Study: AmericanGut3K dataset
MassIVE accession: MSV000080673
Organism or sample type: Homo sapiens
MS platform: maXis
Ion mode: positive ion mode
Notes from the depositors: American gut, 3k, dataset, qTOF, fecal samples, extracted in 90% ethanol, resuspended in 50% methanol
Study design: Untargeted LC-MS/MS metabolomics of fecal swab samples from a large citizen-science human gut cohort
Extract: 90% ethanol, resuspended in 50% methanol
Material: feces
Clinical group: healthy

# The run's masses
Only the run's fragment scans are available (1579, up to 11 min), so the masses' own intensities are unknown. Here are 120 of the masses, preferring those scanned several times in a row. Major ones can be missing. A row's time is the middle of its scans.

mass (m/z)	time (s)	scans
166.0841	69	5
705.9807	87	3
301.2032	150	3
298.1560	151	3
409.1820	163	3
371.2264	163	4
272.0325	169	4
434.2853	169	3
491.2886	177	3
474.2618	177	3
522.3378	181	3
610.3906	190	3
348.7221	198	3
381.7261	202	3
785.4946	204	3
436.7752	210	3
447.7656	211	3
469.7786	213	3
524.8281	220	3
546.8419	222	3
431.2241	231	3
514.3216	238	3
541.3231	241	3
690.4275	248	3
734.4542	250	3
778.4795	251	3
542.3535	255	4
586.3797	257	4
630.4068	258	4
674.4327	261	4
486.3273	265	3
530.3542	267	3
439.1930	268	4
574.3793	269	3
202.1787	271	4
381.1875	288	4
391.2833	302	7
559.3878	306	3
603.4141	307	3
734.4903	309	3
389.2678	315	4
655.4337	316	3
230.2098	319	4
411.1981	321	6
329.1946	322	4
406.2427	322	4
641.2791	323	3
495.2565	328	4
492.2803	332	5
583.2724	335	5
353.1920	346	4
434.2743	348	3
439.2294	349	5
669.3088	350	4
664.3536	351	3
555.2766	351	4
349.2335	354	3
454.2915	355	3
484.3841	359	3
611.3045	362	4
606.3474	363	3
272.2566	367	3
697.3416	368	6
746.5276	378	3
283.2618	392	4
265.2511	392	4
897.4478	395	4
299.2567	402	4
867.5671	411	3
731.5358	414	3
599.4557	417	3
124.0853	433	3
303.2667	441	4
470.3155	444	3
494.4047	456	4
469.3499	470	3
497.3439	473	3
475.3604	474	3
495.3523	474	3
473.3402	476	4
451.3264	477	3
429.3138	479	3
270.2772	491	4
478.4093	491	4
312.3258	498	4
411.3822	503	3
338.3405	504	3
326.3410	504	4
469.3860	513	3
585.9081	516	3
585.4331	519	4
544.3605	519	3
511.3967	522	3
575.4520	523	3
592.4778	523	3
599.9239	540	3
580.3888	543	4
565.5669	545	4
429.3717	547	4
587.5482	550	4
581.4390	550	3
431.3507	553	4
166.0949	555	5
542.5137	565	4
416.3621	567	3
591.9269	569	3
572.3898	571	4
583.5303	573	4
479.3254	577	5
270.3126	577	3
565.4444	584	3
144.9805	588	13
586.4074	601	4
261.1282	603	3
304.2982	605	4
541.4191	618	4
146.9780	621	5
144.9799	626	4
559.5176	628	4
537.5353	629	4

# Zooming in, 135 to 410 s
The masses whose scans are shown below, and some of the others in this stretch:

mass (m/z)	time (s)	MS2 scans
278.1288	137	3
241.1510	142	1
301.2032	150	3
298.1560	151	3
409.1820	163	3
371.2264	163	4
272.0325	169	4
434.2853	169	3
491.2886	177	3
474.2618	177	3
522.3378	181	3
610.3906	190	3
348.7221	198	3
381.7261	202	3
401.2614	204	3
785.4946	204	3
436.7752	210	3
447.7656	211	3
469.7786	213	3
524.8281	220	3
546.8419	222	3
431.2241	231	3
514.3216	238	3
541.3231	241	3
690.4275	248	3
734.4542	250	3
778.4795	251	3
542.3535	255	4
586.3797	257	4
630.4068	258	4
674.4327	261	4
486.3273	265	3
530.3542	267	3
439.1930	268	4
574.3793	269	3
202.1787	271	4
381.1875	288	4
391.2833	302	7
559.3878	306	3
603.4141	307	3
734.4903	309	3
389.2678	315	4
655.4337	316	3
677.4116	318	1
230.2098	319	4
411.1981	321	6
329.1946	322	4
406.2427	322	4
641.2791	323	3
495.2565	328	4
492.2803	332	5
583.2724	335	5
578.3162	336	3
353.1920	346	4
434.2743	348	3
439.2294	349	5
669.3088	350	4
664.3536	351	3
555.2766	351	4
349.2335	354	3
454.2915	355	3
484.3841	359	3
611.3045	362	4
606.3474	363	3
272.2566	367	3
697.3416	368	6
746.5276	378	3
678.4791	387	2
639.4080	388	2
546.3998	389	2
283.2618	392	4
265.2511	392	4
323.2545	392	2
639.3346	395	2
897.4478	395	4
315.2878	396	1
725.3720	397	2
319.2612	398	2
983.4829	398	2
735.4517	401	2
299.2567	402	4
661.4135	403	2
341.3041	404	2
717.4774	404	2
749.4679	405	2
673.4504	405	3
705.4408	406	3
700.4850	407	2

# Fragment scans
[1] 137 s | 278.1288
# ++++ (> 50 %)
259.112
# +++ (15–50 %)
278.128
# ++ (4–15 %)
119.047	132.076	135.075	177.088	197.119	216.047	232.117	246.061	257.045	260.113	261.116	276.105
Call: Ion formula probably C17H16N3O+.

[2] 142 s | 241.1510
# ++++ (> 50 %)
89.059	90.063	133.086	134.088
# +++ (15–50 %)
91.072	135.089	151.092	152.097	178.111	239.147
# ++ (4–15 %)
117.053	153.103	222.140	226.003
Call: Small ions: 89.059 C4H9O2+. No formula scored well. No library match.

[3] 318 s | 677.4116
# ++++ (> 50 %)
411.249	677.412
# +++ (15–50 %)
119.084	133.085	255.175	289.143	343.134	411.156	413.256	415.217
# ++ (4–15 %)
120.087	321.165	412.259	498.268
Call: No formula scored well. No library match.

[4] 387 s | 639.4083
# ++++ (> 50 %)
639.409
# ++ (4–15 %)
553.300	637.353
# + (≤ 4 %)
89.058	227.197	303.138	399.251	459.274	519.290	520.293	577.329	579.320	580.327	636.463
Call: Ion formula C33H60NaO10+; adduct and structure open. Another ion of the same compound would help confirm this.

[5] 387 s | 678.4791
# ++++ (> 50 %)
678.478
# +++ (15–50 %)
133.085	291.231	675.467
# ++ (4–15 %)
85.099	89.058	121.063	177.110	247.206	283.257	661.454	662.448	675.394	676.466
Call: Ion formula C35H68NO11+; adduct and structure open. A better scan would help confirm this.

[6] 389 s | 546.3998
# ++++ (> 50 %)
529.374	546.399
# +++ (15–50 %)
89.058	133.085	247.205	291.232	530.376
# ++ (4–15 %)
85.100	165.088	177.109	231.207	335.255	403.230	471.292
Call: [M+NH4]+ of C29H52O8; a weak lead is CCCCCCCCCc1ccc(OCCOCCOCCOCCOCCOCCOCCO)cc1 or something close to it. A better scan would help confirm this. Estimated probability 0.50.
Assigned peaks:
- 85.100 C6H13+
- 247.205 C17H27O+
- 291.232 C19H31O2+
- 403.230 C20H35O8+
- 529.374 C29H53O8+ loss of NH3
- 546.399 precursor
Structure candidates for C29H52O8 [M+NH4]+, most likely first:
- 0.38 CCCCCCCCCc1ccc(OCCOCCOCCOCCOCCOCCOCCO)cc1
- 0.27 CCCCCCC(C)(C)c1ccc(OCCOCCOCCOCCOCCOCCOCCO)cc1
- 0.03 CCC(C)CCC(CC)c1ccc(OCCOCCOCCOCCOCCOCCOCCO)cc1
- 0.32 none of these

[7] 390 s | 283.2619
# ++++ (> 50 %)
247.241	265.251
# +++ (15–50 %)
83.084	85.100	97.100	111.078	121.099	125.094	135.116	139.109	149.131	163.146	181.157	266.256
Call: Ion formula C18H35O2+; adduct and structure open. A better scan would help confirm this. Much of the strong signal is not assigned to this ion.

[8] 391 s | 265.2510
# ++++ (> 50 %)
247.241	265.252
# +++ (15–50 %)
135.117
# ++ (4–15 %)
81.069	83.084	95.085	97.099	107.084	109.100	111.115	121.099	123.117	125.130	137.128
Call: Ion formula C18H33O+; adduct and structure open. A better scan would help confirm this. Estimated probability 0.92.
Assigned peaks:
- 81.069 C6H9+
- 95.085 C7H11+
- 123.117 C9H15+
- 135.117 C10H15+
- 247.241 C18H31+ loss of H2O
- 265.252 precursor

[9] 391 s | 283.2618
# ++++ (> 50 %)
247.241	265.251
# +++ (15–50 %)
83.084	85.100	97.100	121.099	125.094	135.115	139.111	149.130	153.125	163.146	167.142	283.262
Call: Ion formula C18H35O2+; adduct and structure open. A better scan would help confirm this.

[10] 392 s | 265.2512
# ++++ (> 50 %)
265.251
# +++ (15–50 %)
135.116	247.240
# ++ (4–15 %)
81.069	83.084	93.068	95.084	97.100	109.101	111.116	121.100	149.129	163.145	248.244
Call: Ion formula C18H33O+; adduct and structure open. A better scan would help confirm this.

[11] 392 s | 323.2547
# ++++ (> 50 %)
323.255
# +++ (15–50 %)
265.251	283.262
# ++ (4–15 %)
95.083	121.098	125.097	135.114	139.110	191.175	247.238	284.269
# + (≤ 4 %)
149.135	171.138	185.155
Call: Ion formula probably C18H36NaO3+. Estimated probability 0.85.
Assigned peaks:
- 125.097 C8H13O+
- 171.138 C10H19O2+
- 283.262 C18H35O2+ loss of HNaO
- 323.255 precursor

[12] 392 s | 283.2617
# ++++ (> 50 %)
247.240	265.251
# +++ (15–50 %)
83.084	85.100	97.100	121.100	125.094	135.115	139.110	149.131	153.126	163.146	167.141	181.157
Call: Ion formula C18H35O2+; adduct and structure open. A better scan would help confirm this. Much of the strong signal is not assigned to this ion.

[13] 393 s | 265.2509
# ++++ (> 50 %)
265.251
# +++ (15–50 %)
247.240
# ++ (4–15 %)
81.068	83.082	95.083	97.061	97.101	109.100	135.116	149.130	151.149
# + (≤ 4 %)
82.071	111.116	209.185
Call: Ion formula C18H33O+; adduct and structure open. A better scan would help confirm this. Estimated probability 0.95.
Assigned peaks:
- 97.101 C7H13+
- 111.116 C8H15+
- 135.116 C10H15+
- 247.240 C18H31+ loss of H2O
- 265.251 precursor

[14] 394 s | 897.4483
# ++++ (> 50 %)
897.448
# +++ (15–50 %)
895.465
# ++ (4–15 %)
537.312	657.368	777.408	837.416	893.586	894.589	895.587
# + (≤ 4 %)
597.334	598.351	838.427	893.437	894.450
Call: Ion formula probably C43H70NaO18+. A better scan would help confirm this.

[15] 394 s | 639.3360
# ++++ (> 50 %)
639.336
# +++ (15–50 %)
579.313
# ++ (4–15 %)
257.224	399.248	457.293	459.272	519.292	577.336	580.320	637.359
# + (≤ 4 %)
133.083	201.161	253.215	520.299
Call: Ion formula probably C31H52NaO12+. A better scan would help confirm this. Estimated probability 0.76.
Assigned peaks:
- 253.215 C16H29O2+
- 399.248 C23H36NaO4+
- 459.272 C25H40NaO6+
- 577.336 C30H50NaO9+ loss of CH2O3
- 579.313 C29H48NaO10+ loss of C2H4O2
- 639.336 precursor

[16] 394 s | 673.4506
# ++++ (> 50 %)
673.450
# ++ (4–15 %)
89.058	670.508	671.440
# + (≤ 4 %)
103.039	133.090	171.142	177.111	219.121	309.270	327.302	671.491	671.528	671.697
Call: Ion formula probably C36H65O11+.

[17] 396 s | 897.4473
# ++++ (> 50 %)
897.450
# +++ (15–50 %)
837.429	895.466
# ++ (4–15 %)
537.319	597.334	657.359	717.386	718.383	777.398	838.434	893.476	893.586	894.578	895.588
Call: Neutral losses: C6H12O6 to 717.386. No formula scored well. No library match.

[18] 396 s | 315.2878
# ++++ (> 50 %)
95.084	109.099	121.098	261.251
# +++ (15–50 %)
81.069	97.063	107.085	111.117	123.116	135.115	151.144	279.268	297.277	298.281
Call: Ion formula probably C19H39O3+. Another ion of the same compound would help confirm this.

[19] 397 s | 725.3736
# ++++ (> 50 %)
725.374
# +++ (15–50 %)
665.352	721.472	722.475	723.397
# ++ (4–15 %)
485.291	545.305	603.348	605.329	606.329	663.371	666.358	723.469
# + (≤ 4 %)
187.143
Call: Ion formula probably C35H58NaO14+. A better scan would help confirm this.

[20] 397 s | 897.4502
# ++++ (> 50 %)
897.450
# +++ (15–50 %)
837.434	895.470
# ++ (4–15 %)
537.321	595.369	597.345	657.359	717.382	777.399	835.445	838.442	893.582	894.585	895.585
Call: Ion formula probably C43H70NaO18+. A better scan would help confirm this.

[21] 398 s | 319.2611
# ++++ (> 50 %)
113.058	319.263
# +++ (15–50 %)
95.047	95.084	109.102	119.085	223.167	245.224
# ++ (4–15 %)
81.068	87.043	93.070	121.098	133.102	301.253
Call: Ion formula C21H35O2+; adduct and structure open.

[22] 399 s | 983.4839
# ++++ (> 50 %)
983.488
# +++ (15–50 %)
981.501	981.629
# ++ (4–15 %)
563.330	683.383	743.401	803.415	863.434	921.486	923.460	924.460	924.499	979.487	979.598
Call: Neutral losses: C2H4O2 to 923.460, C6H12O6 to 803.415. No formula scored well. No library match.

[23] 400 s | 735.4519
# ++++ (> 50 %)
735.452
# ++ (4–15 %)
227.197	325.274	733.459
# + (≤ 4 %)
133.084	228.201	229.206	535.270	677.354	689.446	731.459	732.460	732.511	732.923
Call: Ion formula probably C35H68NaO14+. Another ion of the same compound would help confirm this.

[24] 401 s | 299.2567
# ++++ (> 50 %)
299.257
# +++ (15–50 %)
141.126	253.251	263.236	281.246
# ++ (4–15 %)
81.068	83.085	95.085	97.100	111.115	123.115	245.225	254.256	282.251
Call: Ion formula C18H35O3+; adduct and structure open. A better scan would help confirm this.

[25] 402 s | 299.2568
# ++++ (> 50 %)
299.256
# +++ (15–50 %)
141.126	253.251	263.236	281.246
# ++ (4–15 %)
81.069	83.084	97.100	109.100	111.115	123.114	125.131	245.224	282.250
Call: Ion formula C18H35O3+; adduct and structure open. A better scan would help confirm this.

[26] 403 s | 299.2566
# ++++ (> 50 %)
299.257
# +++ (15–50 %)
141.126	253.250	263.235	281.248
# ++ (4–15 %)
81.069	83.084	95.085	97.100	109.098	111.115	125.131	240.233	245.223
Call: Ion formula C18H35O3+; adduct and structure open. A better scan would help confirm this.

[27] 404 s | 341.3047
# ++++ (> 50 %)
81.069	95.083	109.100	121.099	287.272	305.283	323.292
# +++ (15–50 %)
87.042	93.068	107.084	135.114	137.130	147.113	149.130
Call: Ion formula C21H41O3+; adduct and structure open. A better scan would help confirm this. Much of the strong signal is not assigned to this ion.

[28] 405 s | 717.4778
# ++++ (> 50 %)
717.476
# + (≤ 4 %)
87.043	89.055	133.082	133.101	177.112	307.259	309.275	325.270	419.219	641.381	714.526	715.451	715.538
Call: Ion formula probably C38H69O12+. A better scan would help confirm this.

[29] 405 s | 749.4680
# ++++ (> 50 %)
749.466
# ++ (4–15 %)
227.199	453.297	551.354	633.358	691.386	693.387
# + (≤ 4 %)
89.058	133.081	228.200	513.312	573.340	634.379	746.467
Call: Ion formula C36H70NaO14+; adduct and structure open. Another ion of the same compound would help confirm this.

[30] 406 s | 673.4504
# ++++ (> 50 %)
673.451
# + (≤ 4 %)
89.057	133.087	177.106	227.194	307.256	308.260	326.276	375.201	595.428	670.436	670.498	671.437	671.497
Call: Ion formula probably C36H65O11+. A better scan would help confirm this.

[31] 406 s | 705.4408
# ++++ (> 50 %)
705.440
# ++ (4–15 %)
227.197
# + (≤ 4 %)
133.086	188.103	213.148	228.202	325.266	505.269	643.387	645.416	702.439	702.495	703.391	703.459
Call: Ion formula C34H66NaO13+; adduct and structure open. A better scan would help confirm this.

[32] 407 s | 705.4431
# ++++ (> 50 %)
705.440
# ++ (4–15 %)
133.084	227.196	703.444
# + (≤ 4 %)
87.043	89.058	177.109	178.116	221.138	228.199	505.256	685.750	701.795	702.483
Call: Ion formula C34H66NaO13+; adduct and structure open. A better scan would help confirm this.

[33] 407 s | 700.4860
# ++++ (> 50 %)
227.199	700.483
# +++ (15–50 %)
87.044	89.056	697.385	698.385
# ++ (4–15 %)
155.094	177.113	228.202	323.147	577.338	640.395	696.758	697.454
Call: [M+NH4]+ of C34H66O13; a weak lead is CCCCCCCCCCCC(=O)OCCOCCOCCOCCOCCOCCOCCOCCOCCOCCOC(C)=O or something close to it. A better scan would help confirm this. Estimated probability 0.69.
Assigned peaks:
- 87.044 C4H7O2+
- 227.199 C14H27O2+
- 323.147 C17H23O6+
- 700.483 precursor

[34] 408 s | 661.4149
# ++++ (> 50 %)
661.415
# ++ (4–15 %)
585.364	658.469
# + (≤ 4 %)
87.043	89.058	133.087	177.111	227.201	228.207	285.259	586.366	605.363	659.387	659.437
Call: Ion formula C32H62NaO12+; adduct and structure open. A better scan would help confirm this.

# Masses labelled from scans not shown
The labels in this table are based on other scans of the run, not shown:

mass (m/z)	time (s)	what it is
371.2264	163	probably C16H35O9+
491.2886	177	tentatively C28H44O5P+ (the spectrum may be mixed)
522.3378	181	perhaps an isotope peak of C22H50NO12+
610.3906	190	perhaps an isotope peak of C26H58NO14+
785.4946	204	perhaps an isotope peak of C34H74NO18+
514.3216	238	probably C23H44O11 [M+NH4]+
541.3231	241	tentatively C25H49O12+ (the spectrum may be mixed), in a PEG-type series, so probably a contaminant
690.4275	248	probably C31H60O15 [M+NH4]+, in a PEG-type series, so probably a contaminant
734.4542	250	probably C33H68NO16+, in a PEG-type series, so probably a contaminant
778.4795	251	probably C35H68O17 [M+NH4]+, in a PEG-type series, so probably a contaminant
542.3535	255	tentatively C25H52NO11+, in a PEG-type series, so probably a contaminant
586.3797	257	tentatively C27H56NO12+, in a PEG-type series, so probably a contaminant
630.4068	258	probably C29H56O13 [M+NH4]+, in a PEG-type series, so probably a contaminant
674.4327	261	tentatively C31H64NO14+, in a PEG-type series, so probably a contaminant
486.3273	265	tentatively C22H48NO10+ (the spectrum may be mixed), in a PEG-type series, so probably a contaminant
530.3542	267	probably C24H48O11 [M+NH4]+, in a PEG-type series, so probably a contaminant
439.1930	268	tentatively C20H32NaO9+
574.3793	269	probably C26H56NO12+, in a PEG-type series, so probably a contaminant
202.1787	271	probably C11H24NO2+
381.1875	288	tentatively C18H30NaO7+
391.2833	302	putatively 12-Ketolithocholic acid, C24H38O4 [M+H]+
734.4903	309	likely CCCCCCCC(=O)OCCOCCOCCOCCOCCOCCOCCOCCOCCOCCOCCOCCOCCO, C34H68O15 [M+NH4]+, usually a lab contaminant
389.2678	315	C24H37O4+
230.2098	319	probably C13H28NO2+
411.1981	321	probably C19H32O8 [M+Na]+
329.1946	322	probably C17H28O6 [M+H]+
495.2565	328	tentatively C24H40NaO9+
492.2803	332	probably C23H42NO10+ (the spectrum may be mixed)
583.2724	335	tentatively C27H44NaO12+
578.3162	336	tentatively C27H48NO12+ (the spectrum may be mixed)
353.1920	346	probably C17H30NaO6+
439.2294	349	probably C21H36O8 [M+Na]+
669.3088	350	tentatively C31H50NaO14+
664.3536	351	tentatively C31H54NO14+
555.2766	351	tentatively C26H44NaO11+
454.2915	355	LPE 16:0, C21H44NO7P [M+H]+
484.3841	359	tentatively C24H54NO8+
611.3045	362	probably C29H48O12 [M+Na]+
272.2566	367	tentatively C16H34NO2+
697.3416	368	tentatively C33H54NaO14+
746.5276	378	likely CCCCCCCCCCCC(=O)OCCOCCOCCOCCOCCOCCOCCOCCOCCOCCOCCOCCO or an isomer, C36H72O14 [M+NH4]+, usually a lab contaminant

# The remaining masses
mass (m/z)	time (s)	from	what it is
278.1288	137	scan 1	tentatively C17H16N3O+
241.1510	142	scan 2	no label
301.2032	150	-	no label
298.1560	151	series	probably a PEG-type polymer or detergent, one of a series 44.026 Da apart in neutral mass
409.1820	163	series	probably a PEG-type polymer or detergent, one of a series 44.026 Da apart in neutral mass
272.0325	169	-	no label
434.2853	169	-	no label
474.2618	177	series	probably a PEG-type polymer or detergent, one of a series 44.026 Da apart in neutral mass
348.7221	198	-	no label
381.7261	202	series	probably a PEG-type polymer or detergent, one of a series 44.026 Da apart in neutral mass
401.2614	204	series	probably a PEG-type polymer or detergent, one of a series 44.026 Da apart in neutral mass
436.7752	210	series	probably a PEG-type polymer or detergent, one of a series 44.026 Da apart in neutral mass
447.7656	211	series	probably a PEG-type polymer or detergent, one of a series 44.026 Da apart in neutral mass
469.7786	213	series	probably a PEG-type polymer or detergent, one of a series 44.026 Da apart in neutral mass
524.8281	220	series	probably a PEG-type polymer or detergent, one of a series 44.026 Da apart in neutral mass
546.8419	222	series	probably a PEG-type polymer or detergent, one of a series 44.026 Da apart in neutral mass
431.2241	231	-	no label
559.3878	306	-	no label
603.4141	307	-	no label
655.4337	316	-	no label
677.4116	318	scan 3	no label
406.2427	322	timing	probably [M+NH4]+ of the molecule that gives 411.1981 (C19H32O8)
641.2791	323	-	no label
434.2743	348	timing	probably [M+NH4]+ of the molecule that gives 439.2294 (C21H36O8)
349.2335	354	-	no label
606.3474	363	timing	probably [M+NH4]+ of the molecule that gives 611.3045 (C29H48O12)
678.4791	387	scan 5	probably C35H68NO11+, in a PEG-type series, so probably a contaminant
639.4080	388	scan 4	probably C33H60NaO10+
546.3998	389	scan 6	tentatively CCCCCCCCCc1ccc(OCCOCCOCCOCCOCCOCCOCCO)cc1 or an isomer, C29H52O8 [M+NH4]+, usually a lab contaminant
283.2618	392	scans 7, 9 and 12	probably C18H35O2+ (the spectrum may be mixed)
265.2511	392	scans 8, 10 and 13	probably C18H33O+
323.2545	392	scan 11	tentatively C18H36NaO3+
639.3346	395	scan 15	tentatively C31H52NaO12+
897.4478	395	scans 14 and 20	tentatively C43H70NaO18+
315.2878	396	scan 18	tentatively C19H39O3+
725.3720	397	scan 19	tentatively C35H58NaO14+
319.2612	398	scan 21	probably C21H35O2+
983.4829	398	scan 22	no label
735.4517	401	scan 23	tentatively C35H68NaO14+
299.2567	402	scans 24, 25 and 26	probably C18H35O3+
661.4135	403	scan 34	probably C32H62NaO12+
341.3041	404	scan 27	probably C21H41O3+ (the spectrum may be mixed)
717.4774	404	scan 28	tentatively C38H69O12+
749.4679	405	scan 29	probably C36H70NaO14+
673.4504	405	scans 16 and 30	tentatively C36H65O11+
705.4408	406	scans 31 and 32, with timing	probably [M+Na]+ of the molecule that gives 700.4850 (C34H66O13), usually a lab contaminant
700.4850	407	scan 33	tentatively CCCCCCCCCCCC(=O)OCCOCCOCCOCCOCCOCCOCCOCCOCCOCCOC(C)=O or an isomer, C34H66O13 [M+NH4]+, usually a lab contaminant

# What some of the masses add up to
- At 321 s, 2 masses probably come from one molecule, C19H32O8: 411.1981 [M+Na]+ and 406.2427 [M+NH4]+.
- At 349 s, 2 masses probably come from one molecule, C21H36O8: 439.2294 [M+Na]+ and 434.2743 [M+NH4]+.
- At 362 s, 2 masses probably come from one molecule, C29H48O12: 611.3045 [M+Na]+ and 606.3474 [M+NH4]+.
- At 407 s, 2 masses probably come from one molecule, tentatively CCCCCCCCCCCC(=O)OCCOCCOCCOCCOCCOCCOCCOCCOCCOCCOC(C)=O or an isomer (C34H66O13), usually a lab contaminant: 700.4850 [M+NH4]+ and 705.4408 [M+Na]+.